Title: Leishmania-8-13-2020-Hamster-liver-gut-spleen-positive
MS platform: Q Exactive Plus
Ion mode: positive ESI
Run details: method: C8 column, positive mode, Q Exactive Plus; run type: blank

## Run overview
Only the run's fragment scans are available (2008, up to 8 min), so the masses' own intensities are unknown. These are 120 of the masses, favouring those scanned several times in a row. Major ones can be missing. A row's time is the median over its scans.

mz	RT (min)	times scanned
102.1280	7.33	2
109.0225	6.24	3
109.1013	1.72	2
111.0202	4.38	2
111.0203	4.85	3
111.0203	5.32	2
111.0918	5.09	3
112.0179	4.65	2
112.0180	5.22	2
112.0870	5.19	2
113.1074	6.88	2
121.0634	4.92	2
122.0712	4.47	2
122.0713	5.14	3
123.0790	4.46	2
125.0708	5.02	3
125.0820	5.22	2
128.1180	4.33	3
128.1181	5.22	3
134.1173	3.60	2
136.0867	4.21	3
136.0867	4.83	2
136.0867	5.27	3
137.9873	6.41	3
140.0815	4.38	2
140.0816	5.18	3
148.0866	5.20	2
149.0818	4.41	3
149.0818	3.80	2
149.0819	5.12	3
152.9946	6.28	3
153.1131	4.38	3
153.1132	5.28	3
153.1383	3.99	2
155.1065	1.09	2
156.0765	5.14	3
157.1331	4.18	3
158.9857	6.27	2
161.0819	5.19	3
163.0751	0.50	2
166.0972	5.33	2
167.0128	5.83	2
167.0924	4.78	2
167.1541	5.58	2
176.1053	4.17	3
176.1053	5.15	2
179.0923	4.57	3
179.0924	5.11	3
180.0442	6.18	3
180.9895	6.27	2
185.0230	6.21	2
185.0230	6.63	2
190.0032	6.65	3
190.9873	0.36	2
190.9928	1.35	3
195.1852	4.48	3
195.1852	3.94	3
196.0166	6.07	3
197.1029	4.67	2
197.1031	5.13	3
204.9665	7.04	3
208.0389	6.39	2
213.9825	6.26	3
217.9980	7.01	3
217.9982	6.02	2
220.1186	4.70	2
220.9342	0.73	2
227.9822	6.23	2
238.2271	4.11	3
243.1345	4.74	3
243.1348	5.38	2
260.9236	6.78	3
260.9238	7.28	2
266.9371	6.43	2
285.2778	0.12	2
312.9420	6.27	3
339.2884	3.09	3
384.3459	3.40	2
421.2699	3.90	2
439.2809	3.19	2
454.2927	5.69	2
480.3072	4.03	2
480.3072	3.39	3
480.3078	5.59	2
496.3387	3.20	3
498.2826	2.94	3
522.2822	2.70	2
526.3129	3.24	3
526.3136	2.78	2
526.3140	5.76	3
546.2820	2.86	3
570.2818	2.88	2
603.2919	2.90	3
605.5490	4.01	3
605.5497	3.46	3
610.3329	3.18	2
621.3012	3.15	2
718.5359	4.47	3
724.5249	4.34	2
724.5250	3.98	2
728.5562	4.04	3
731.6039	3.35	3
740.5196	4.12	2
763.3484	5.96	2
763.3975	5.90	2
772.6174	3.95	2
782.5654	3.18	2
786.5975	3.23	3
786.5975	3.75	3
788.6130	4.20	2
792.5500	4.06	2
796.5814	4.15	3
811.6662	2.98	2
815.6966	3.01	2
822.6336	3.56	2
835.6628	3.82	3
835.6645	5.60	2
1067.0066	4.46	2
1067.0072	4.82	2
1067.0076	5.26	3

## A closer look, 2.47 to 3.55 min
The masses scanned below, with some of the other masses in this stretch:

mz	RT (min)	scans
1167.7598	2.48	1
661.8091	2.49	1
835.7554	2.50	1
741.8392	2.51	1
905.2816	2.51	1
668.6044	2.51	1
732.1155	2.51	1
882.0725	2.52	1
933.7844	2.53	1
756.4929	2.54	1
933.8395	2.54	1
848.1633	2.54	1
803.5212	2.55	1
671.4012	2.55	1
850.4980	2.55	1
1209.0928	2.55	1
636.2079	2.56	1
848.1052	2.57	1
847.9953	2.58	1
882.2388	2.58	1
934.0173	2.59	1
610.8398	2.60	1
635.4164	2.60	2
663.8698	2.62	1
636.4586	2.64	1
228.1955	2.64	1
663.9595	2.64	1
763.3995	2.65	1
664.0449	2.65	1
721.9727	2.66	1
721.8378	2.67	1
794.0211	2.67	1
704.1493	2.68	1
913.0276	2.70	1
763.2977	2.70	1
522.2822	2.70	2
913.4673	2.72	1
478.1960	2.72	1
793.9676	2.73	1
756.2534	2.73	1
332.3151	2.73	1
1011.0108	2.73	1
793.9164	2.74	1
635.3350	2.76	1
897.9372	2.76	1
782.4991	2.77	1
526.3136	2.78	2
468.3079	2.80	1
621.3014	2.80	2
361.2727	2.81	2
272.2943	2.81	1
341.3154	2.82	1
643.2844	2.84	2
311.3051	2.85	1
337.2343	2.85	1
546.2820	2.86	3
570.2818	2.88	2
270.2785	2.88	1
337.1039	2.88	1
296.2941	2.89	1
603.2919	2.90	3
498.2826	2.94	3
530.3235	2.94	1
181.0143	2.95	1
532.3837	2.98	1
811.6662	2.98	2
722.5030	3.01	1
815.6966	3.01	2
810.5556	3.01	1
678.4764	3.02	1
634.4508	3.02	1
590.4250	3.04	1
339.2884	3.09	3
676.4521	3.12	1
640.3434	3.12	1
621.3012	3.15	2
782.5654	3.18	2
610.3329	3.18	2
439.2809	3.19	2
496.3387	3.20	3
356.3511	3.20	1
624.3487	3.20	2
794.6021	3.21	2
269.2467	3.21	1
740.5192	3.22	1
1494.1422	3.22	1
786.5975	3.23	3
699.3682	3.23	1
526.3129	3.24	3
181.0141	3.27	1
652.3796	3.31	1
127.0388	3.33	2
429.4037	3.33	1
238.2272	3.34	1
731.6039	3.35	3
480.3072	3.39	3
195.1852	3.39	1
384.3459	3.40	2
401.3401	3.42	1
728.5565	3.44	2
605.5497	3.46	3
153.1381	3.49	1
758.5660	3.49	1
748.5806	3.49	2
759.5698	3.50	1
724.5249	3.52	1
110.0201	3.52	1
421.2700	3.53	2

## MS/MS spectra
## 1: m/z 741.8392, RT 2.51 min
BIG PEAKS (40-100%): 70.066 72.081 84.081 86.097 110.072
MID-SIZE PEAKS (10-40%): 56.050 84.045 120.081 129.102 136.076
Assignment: Small ions: 120.081 C8H10N+, 110.072 C5H8N3+, 86.097 C5H12N+, 84.081 C5H10N+, 84.045 C4H6NO+, 72.081 C4H10N+, 70.066 C4H8N+, 56.050 C3H6N+. Possible markers: 120.081 (phenylalanine immonium), 110.072 (histidine immonium), 86.097 (leucine or isoleucine immonium). No confident formula. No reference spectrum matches.

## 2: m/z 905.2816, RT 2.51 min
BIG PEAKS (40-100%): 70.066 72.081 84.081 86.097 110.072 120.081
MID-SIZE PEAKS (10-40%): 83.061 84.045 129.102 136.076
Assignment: Small ions: 120.081 C8H10N+, 110.072 C5H8N3+, 86.097 C5H12N+, 84.081 C5H10N+, 84.045 C4H6NO+, 83.061 C4H7N2+, 72.081 C4H10N+, 70.066 C4H8N+. Possible markers: 120.081 (phenylalanine immonium), 110.072 (histidine immonium), 86.097 (leucine or isoleucine immonium). No confident formula. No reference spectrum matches.

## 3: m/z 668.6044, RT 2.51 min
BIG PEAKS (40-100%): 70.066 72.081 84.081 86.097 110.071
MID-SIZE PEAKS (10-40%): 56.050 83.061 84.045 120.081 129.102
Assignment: Small ions: 120.081 C8H10N+, 110.071 C5H8N3+, 86.097 C5H12N+, 84.081 C5H10N+, 84.045 C4H6NO+, 83.061 C4H7N2+, 72.081 C4H10N+, 70.066 C4H8N+, 56.050 C3H6N+. Possible markers: 120.081 (phenylalanine immonium), 110.071 (histidine immonium), 86.097 (leucine or isoleucine immonium). No confident formula. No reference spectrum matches.

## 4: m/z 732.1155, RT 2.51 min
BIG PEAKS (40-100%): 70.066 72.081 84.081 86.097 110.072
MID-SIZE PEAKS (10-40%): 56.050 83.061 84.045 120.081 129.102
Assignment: Small ions: 120.081 C8H10N+, 110.072 C5H8N3+, 86.097 C5H12N+, 84.081 C5H10N+, 84.045 C4H6NO+, 83.061 C4H7N2+, 72.081 C4H10N+, 70.066 C4H8N+, 56.050 C3H6N+. Possible markers: 120.081 (phenylalanine immonium), 110.072 (histidine immonium), 86.097 (leucine or isoleucine immonium). No confident formula. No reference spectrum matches.

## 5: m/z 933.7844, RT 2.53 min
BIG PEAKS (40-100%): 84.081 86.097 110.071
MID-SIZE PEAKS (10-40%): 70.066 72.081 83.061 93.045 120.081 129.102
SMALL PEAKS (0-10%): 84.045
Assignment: Small ions: 120.081 C8H10N+, 110.071 C5H8N3+, 93.045 C5H5N2+, 86.097 C5H12N+, 84.081 C5H10N+, 84.045 C4H6NO+, 83.061 C4H7N2+, 72.081 C4H10N+, 70.066 C4H8N+. Possible markers: 120.081 (phenylalanine immonium), 110.071 (histidine immonium), 86.097 (leucine or isoleucine immonium). No confident formula. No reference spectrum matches.

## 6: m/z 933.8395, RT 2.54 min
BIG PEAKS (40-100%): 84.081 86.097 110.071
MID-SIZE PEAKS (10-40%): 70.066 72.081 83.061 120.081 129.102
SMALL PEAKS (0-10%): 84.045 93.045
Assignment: Small ions: 120.081 C8H10N+, 110.071 C5H8N3+, 93.045 C5H5N2+, 86.097 C5H12N+, 84.081 C5H10N+, 84.045 C4H6NO+, 83.061 C4H7N2+, 72.081 C4H10N+, 70.066 C4H8N+. Possible markers: 120.081 (phenylalanine immonium), 110.071 (histidine immonium), 86.097 (leucine or isoleucine immonium). No confident formula. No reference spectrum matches.

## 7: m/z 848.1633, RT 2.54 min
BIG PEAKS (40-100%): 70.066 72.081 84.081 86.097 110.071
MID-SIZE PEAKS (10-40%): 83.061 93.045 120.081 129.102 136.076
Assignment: Small ions: 120.081 C8H10N+, 110.071 C5H8N3+, 93.045 C5H5N2+, 86.097 C5H12N+, 84.081 C5H10N+, 83.061 C4H7N2+, 72.081 C4H10N+, 70.066 C4H8N+. Possible markers: 120.081 (phenylalanine immonium), 110.071 (histidine immonium), 86.097 (leucine or isoleucine immonium). No confident formula. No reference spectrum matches.

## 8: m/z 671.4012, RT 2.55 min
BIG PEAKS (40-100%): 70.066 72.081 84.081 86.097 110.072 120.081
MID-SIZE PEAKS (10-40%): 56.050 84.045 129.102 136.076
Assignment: Small ions: 120.081 C8H10N+, 110.072 C5H8N3+, 86.097 C5H12N+, 84.081 C5H10N+, 84.045 C4H6NO+, 72.081 C4H10N+, 70.066 C4H8N+, 56.050 C3H6N+. Possible markers: 120.081 (phenylalanine immonium), 110.072 (histidine immonium), 86.097 (leucine or isoleucine immonium). No confident formula. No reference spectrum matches.

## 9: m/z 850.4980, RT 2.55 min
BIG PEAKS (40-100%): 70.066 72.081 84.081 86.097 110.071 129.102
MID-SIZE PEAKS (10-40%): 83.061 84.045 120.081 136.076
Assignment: Small ions: 120.081 C8H10N+, 110.071 C5H8N3+, 86.097 C5H12N+, 84.081 C5H10N+, 84.045 C4H6NO+, 83.061 C4H7N2+, 72.081 C4H10N+, 70.066 C4H8N+. Possible markers: 120.081 (phenylalanine immonium), 110.071 (histidine immonium), 86.097 (leucine or isoleucine immonium). No confident formula. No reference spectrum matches.

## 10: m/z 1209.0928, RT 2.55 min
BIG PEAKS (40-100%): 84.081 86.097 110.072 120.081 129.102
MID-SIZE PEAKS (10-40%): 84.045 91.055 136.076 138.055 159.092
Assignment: Small ions: 159.092 C10H11N2+, 120.081 C8H10N+, 110.072 C5H8N3+, 91.055 C7H7+, 86.097 C5H12N+, 84.081 C5H10N+, 84.045 C4H6NO+. Possible markers: 120.081 (phenylalanine immonium), 110.072 (histidine immonium), 86.097 (leucine or isoleucine immonium). No confident formula. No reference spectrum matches.

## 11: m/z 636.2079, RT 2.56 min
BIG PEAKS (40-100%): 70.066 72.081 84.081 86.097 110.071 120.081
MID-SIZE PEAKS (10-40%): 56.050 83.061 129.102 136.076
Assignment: Small ions: 120.081 C8H10N+, 110.071 C5H8N3+, 86.097 C5H12N+, 84.081 C5H10N+, 83.061 C4H7N2+, 72.081 C4H10N+, 70.066 C4H8N+, 56.050 C3H6N+. Possible markers: 120.081 (phenylalanine immonium), 110.071 (histidine immonium), 86.097 (leucine or isoleucine immonium). Tentative formulas, best first: C21H38N3O19+, score 0.10. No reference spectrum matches.

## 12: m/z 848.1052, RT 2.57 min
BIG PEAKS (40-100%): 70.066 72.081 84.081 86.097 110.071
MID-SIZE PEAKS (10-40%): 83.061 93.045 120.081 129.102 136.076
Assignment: Small ions: 120.081 C8H10N+, 110.071 C5H8N3+, 93.045 C5H5N2+, 86.097 C5H12N+, 84.081 C5H10N+, 83.061 C4H7N2+, 72.081 C4H10N+, 70.066 C4H8N+. Possible markers: 120.081 (phenylalanine immonium), 110.071 (histidine immonium), 86.097 (leucine or isoleucine immonium). No confident formula. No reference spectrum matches.

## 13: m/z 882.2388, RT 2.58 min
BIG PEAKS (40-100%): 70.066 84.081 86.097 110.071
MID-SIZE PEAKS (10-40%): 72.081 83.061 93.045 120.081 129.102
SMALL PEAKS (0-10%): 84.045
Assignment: Small ions: 120.081 C8H10N+, 110.071 C5H8N3+, 93.045 C5H5N2+, 86.097 C5H12N+, 84.081 C5H10N+, 84.045 C4H6NO+, 83.061 C4H7N2+, 72.081 C4H10N+, 70.066 C4H8N+. Possible markers: 120.081 (phenylalanine immonium), 110.071 (histidine immonium), 86.097 (leucine or isoleucine immonium). No confident formula. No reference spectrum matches.

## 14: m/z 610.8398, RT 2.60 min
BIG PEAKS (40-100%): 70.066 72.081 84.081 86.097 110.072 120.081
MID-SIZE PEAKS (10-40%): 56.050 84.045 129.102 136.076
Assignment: Small ions: 120.081 C8H10N+, 110.072 C5H8N3+, 86.097 C5H12N+, 84.081 C5H10N+, 84.045 C4H6NO+, 72.081 C4H10N+, 70.066 C4H8N+, 56.050 C3H6N+. Possible markers: 120.081 (phenylalanine immonium), 110.072 (histidine immonium), 86.097 (leucine or isoleucine immonium). No confident formula. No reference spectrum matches.

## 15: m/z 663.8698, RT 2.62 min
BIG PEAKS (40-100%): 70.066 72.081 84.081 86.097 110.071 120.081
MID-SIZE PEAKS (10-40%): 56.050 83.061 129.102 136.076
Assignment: Small ions: 120.081 C8H10N+, 110.071 C5H8N3+, 86.097 C5H12N+, 84.081 C5H10N+, 83.061 C4H7N2+, 72.081 C4H10N+, 70.066 C4H8N+, 56.050 C3H6N+. Possible markers: 120.081 (phenylalanine immonium), 110.071 (histidine immonium), 86.097 (leucine or isoleucine immonium). No confident formula. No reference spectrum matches.

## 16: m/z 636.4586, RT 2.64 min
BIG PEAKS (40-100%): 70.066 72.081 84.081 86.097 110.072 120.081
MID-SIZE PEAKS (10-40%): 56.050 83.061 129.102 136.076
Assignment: Small ions: 120.081 C8H10N+, 110.072 C5H8N3+, 86.097 C5H12N+, 84.081 C5H10N+, 83.061 C4H7N2+, 72.081 C4H10N+, 70.066 C4H8N+, 56.050 C3H6N+. Possible markers: 120.081 (phenylalanine immonium), 110.072 (histidine immonium), 86.097 (leucine or isoleucine immonium). No confident formula. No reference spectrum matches.

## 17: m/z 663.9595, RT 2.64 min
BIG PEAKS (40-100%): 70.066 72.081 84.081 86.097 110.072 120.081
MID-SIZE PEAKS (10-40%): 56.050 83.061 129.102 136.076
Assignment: Small ions: 120.081 C8H10N+, 110.072 C5H8N3+, 86.097 C5H12N+, 84.081 C5H10N+, 83.061 C4H7N2+, 72.081 C4H10N+, 70.066 C4H8N+, 56.050 C3H6N+. Possible markers: 120.081 (phenylalanine immonium), 110.072 (histidine immonium), 86.097 (leucine or isoleucine immonium). No confident formula. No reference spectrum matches.

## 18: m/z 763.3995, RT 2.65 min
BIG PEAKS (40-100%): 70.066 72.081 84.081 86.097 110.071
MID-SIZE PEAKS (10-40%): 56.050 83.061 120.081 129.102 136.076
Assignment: Small ions: 120.081 C8H10N+, 110.071 C5H8N3+, 86.097 C5H12N+, 84.081 C5H10N+, 83.061 C4H7N2+, 72.081 C4H10N+, 70.066 C4H8N+, 56.050 C3H6N+. Possible markers: 120.081 (phenylalanine immonium), 110.071 (histidine immonium), 86.097 (leucine or isoleucine immonium). No confident formula. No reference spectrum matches.

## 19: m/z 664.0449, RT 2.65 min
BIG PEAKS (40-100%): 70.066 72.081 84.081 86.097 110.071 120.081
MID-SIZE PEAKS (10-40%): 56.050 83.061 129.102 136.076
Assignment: Small ions: 120.081 C8H10N+, 110.071 C5H8N3+, 86.097 C5H12N+, 84.081 C5H10N+, 83.061 C4H7N2+, 72.081 C4H10N+, 70.066 C4H8N+, 56.050 C3H6N+. Possible markers: 120.081 (phenylalanine immonium), 110.071 (histidine immonium), 86.097 (leucine or isoleucine immonium). No confident formula. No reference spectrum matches.

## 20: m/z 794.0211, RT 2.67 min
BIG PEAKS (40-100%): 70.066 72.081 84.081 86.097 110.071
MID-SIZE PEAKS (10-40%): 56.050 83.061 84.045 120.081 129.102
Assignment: Small ions: 120.081 C8H10N+, 110.071 C5H8N3+, 86.097 C5H12N+, 84.081 C5H10N+, 84.045 C4H6NO+, 83.061 C4H7N2+, 72.081 C4H10N+, 70.066 C4H8N+, 56.050 C3H6N+. Possible markers: 120.081 (phenylalanine immonium), 110.071 (histidine immonium), 86.097 (leucine or isoleucine immonium). No confident formula. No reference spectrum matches.

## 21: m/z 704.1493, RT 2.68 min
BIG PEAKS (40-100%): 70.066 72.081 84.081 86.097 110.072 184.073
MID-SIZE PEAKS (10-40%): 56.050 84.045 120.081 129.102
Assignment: Small ions: 120.081 C8H10N+, 110.072 C5H8N3+, 86.097 C5H12N+, 84.081 C5H10N+, 84.045 C4H6NO+, 72.081 C4H10N+, 70.066 C4H8N+, 56.050 C3H6N+. Possible markers: 120.081 (phenylalanine immonium), 110.072 (histidine immonium), 84.081 (lysine or pipecolate immonium). No confident formula. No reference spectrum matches.

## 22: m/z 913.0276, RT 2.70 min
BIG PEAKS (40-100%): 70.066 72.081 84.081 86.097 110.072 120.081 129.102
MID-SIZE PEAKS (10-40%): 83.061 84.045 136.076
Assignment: Small ions: 120.081 C8H10N+, 110.072 C5H8N3+, 86.097 C5H12N+, 84.081 C5H10N+, 84.045 C4H6NO+, 83.061 C4H7N2+, 72.081 C4H10N+, 70.066 C4H8N+. Possible markers: 120.081 (phenylalanine immonium), 110.072 (histidine immonium), 84.081 (lysine or pipecolate immonium). No confident formula. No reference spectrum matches.

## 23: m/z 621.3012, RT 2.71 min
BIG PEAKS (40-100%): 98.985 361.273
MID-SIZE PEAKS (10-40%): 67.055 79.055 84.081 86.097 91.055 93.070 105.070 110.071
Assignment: Small ions: 110.071 C5H8N3+, 105.070 C8H9+, 93.070 C7H9+, 91.055 C7H7+, 86.097 C5H12N+, 84.081 C5H10N+, 79.055 C6H7+, 67.055 C5H7+. Possible markers: 110.071 (histidine immonium), 91.055 (benzyl or tropylium), 86.097 (leucine or isoleucine immonium). No confident formula. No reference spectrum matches.

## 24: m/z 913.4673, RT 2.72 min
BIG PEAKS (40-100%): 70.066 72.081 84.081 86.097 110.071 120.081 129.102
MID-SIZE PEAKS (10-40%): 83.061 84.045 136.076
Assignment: Small ions: 120.081 C8H10N+, 110.071 C5H8N3+, 86.097 C5H12N+, 84.081 C5H10N+, 84.045 C4H6NO+, 83.061 C4H7N2+, 72.081 C4H10N+, 70.066 C4H8N+. Possible markers: 120.081 (phenylalanine immonium), 110.071 (histidine immonium), 84.081 (lysine or pipecolate immonium). No confident formula. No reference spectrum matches.

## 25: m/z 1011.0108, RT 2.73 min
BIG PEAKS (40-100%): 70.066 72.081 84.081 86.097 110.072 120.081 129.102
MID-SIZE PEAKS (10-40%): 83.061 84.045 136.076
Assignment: Small ions: 120.081 C8H10N+, 110.072 C5H8N3+, 86.097 C5H12N+, 84.081 C5H10N+, 84.045 C4H6NO+, 83.061 C4H7N2+, 72.081 C4H10N+, 70.066 C4H8N+. Possible markers: 120.081 (phenylalanine immonium), 110.072 (histidine immonium), 84.081 (lysine or pipecolate immonium). No confident formula. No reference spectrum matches.

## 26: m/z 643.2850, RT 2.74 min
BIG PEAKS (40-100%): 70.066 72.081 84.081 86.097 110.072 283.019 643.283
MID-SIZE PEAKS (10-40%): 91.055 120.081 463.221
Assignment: Small ions: 120.081 C8H10N+, 110.072 C5H8N3+, 91.055 C7H7+, 86.097 C5H12N+, 84.081 C5H10N+, 72.081 C4H10N+, 70.066 C4H8N+. Possible markers: 120.081 (phenylalanine immonium), 110.072 (histidine immonium), 91.055 (benzyl or tropylium). No confident formula. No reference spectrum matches.

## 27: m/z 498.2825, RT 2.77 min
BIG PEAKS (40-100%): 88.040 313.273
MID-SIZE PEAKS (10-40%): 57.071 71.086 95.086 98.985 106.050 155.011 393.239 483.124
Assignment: The ion is C22H45NO9P+. (p = 1.00). Likely class: Glycerophospholipids.
Assigned peaks: 57.071 C4H9+; 71.086 C5H11+; 88.040 C3H6NO2+; 95.086 C7H11+; 98.985 H4O4P+; 106.050 C3H8NO3+; 155.011 C3H8O5P+; 393.239 C19H38O6P+

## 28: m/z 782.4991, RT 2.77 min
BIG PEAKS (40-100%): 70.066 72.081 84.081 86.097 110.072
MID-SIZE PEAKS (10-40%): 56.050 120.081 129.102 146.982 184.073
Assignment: Small ions: 120.081 C8H10N+, 110.072 C5H8N3+, 86.097 C5H12N+, 84.081 C5H10N+, 72.081 C4H10N+, 70.066 C4H8N+, 56.050 C3H6N+. Possible markers: 120.081 (phenylalanine immonium), 110.072 (histidine immonium), 84.081 (lysine or pipecolate immonium). No confident formula. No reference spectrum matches.

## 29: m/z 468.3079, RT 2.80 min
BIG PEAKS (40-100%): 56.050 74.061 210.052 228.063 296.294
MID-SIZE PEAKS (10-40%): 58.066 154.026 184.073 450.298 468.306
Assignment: The ion is C22H47NO7P+. This scan alone may not settle the call. (p = 0.98).
Assigned peaks: 56.050 C3H6N+; 58.066 C3H8N+; 74.061 C3H8NO+; 154.026 C3H9NO4P+; 184.073 C5H15NO4P+; 210.052 C6H13NO5P+; 228.063 C6H15NO6P+; 296.294 C19H38NO+; 450.298 C22H45NO6P+; 468.306 C22H47NO7P+ (precursor)

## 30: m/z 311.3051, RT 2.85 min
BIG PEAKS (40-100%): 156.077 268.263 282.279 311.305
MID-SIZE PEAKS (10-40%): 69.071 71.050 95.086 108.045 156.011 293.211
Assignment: Ion formula probably C19H39N2O+. Another ion of the same compound would help confirm this. (p = 0.77).
Assigned peaks: 69.071 C5H9+; 71.050 C4H7O+; 95.086 C7H11+; 282.279 C18H36NO+; 311.305 C19H39N2O+ (precursor)

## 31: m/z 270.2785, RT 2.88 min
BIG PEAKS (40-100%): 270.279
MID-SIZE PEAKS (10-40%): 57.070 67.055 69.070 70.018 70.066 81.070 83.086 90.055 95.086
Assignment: Ion formula probably C17H36NO+. (p = 0.74).
Assigned peaks: 57.070 C4H9+; 67.055 C5H7+; 69.070 C5H9+; 70.066 C4H8N+; 81.070 C6H9+; 83.086 C6H11+; 95.086 C7H11+; 270.279 C17H36NO+ (precursor)

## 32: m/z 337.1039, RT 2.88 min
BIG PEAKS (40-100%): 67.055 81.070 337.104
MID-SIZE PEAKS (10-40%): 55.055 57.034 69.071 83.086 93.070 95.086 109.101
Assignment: Ion C18H18NaO5+, likely [M+Na]+ of C18H18O5; structure open. (p = 0.77).
Assigned peaks: 55.055 C4H7+; 57.034 C3H5O+; 67.055 C5H7+; 69.071 C5H9+; 81.070 C6H9+; 83.086 C6H11+; 93.070 C7H9+; 95.086 C7H11+; 109.101 C8H13+; 337.104 C18H18NaO5+ (precursor)

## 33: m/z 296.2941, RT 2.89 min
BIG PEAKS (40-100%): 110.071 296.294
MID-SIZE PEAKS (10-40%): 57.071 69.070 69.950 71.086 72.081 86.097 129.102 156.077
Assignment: Ion formula probably C19H38NO+. (p = 0.88).
Assigned peaks: 57.071 C4H9+; 69.070 C5H9+; 71.086 C5H11+; 72.081 C4H10N+; 86.097 C5H12N+; 296.294 C19H38NO+ (precursor)

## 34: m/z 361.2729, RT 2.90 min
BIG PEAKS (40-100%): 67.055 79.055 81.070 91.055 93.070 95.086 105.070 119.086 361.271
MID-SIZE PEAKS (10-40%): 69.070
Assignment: Small ions: 119.086 C9H11+, 105.070 C8H9+, 95.086 C7H11+, 93.070 C7H9+, 91.055 C7H7+, 81.070 C6H9+, 79.055 C6H7+, 69.070 C5H9+, 67.055 C5H7+. Possible markers: 91.055 (benzyl or tropylium). No confident formula. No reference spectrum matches.

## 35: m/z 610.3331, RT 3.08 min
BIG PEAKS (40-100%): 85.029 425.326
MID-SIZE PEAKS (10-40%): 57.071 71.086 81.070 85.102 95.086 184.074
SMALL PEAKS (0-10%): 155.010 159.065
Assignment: A weak lead: PS 22:1;O, C28H52NO11P, [M+H]+. (p = 0.84).
Assigned peaks: 57.071 C4H9+; 71.086 C5H11+; 81.070 C6H9+; 85.029 C4H5O2+; 85.102 C6H13+; 95.086 C7H11+; 155.010 C3H8O5P+; 184.074 C5H15NO4P+; 425.326 C25H45O5+

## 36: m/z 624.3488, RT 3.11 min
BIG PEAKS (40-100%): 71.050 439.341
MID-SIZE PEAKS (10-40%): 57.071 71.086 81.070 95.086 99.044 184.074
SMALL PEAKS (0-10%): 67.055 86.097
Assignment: A weak lead: PS 23:1;O, C29H54NO11P, [M+H]+. (p = 0.72).
Assigned peaks: 57.071 C4H9+; 67.055 C5H7+; 71.050 C4H7O+; 71.086 C5H11+; 81.070 C6H9+; 86.097 C5H12N+; 95.086 C7H11+; 99.044 C5H7O2+; 184.074 C5H15NO4P+; 439.341 C26H47O5+

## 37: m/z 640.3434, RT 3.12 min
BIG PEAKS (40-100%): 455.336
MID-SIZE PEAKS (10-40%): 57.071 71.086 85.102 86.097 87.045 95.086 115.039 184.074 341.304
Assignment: The ion is C29H55NO12P+. (p = 0.97). Likely class: Glycerophospholipids.
Assigned peaks: 57.071 C4H9+; 71.086 C5H11+; 85.102 C6H13+; 86.097 C5H12N+; 87.045 C4H7O2+; 95.086 C7H11+; 115.039 C5H7O3+; 184.074 C5H15NO4P+

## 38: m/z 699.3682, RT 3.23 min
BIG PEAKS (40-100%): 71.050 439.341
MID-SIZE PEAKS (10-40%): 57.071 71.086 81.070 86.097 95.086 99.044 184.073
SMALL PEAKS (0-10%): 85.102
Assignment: Small ions: 99.044 C5H7O2+, 95.086 C7H11+, 86.097 C5H12N+, 85.102 C6H13+, 81.070 C6H9+, 71.086 C5H11+, 71.050 C4H7O+, 57.071 C4H9+. Tentative formulas, best first: C34H55N2O13+, score 0.14. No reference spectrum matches.

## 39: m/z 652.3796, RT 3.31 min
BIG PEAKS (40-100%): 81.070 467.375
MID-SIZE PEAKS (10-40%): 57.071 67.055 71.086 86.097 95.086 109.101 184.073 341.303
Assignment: A weak lead: PS 25:1;O, C31H58NO11P, [M+H]+. (p = 0.86).
Assigned peaks: 57.071 C4H9+; 67.055 C5H7+; 71.086 C5H11+; 81.070 C6H9+; 86.097 C5H12N+; 95.086 C7H11+; 109.101 C8H13+; 184.073 C5H15NO4P+; 467.375 C28H51O5+

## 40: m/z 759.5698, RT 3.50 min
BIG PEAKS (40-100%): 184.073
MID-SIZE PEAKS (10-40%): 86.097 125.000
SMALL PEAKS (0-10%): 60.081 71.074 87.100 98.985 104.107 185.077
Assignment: Small ions: 86.097 C5H12N+, 60.081 C3H10N+. No confident formula. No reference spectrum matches.

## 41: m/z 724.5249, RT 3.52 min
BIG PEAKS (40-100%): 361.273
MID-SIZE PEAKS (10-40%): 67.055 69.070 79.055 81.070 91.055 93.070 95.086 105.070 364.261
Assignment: The ion is C41H75NO7P+. (p = 1.00). Likely class: Glycerophospholipids.
Assigned peaks: 67.055 C5H7+; 69.070 C5H9+; 79.055 C6H7+; 81.070 C6H9+; 91.055 C7H7+; 93.070 C7H9+; 95.086 C7H11+; 105.070 C8H9+; 364.261 C18H39NO4P+

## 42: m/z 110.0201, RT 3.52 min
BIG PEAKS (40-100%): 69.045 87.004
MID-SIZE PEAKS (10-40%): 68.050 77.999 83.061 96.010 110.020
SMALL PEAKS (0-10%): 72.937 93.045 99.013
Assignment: No confident formula. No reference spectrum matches.

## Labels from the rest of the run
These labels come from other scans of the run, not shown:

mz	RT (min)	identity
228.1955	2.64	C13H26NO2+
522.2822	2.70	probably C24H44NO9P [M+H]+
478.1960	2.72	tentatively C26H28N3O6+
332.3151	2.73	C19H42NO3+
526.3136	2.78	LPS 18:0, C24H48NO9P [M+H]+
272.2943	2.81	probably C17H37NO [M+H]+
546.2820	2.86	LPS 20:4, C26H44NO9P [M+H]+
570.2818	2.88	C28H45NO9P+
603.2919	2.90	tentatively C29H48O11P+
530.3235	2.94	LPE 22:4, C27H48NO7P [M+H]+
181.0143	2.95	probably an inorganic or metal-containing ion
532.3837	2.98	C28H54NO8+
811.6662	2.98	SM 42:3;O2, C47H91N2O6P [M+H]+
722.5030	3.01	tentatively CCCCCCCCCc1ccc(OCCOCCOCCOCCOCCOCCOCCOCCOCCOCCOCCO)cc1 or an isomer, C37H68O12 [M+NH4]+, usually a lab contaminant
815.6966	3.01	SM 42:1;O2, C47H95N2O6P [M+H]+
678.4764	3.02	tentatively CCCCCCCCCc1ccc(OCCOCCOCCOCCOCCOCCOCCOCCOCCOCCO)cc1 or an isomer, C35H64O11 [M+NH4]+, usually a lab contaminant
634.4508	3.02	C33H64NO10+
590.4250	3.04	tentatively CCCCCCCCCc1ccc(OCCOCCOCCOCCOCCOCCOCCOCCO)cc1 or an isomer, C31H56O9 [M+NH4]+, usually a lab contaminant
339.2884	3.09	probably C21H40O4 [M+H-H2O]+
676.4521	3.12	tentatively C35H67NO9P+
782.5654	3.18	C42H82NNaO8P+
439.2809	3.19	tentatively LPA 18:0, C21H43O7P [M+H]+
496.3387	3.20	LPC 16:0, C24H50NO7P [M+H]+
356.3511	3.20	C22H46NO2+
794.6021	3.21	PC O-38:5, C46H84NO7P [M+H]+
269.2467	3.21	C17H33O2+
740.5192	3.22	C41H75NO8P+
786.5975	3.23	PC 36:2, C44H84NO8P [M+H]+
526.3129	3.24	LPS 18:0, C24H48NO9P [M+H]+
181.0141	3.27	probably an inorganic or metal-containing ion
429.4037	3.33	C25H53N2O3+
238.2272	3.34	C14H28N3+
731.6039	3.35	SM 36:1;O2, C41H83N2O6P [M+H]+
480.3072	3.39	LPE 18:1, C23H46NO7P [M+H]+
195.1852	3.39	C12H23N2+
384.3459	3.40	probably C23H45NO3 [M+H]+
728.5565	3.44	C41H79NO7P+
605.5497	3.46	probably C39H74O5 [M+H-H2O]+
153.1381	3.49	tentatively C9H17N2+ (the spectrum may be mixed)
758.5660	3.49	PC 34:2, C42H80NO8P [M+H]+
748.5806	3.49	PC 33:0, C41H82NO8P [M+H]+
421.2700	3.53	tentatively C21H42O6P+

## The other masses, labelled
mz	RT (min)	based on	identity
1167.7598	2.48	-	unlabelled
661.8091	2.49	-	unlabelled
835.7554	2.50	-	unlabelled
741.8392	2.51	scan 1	unlabelled
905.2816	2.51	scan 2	unlabelled
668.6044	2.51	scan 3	unlabelled
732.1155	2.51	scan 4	unlabelled
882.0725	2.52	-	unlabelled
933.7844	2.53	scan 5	unlabelled
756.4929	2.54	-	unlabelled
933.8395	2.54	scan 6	unlabelled
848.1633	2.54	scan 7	unlabelled
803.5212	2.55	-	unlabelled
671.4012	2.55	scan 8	unlabelled
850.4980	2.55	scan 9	unlabelled
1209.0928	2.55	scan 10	unlabelled
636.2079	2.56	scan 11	unlabelled
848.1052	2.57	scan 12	unlabelled
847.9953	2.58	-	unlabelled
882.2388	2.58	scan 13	unlabelled
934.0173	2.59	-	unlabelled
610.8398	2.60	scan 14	unlabelled
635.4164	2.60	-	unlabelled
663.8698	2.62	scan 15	unlabelled
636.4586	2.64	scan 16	unlabelled
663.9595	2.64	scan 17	unlabelled
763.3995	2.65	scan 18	unlabelled
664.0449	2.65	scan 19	unlabelled
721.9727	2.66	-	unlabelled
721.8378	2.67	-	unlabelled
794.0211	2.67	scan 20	unlabelled
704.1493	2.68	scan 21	unlabelled
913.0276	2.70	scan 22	unlabelled
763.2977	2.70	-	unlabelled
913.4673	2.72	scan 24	unlabelled
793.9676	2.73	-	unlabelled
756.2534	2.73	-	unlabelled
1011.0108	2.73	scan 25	unlabelled
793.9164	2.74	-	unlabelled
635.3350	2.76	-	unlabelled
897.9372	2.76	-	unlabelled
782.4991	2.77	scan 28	unlabelled
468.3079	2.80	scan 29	probably C22H47NO7P+
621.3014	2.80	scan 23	unlabelled
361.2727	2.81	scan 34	unlabelled
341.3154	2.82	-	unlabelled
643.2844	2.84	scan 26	unlabelled
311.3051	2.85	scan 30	tentatively C19H39N2O+
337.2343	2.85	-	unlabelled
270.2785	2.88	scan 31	tentatively C17H36NO+
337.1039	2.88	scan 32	probably C18H18O5 [M+Na]+
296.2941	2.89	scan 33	tentatively C19H38NO+
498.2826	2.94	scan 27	C22H45NO9P+
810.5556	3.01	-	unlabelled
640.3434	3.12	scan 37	C29H55NO12P+
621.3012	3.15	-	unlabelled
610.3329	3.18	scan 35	tentatively PS 22:1;O, C28H52NO11P [M+H]+
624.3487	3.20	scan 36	tentatively PS 23:1;O, C29H54NO11P [M+H]+
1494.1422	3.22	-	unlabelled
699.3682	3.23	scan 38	unlabelled
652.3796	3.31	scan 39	tentatively PS 25:1;O, C31H58NO11P [M+H]+
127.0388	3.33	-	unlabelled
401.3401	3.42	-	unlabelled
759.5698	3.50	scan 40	unlabelled
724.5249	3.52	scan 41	C41H75NO7P+
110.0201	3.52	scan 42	unlabelled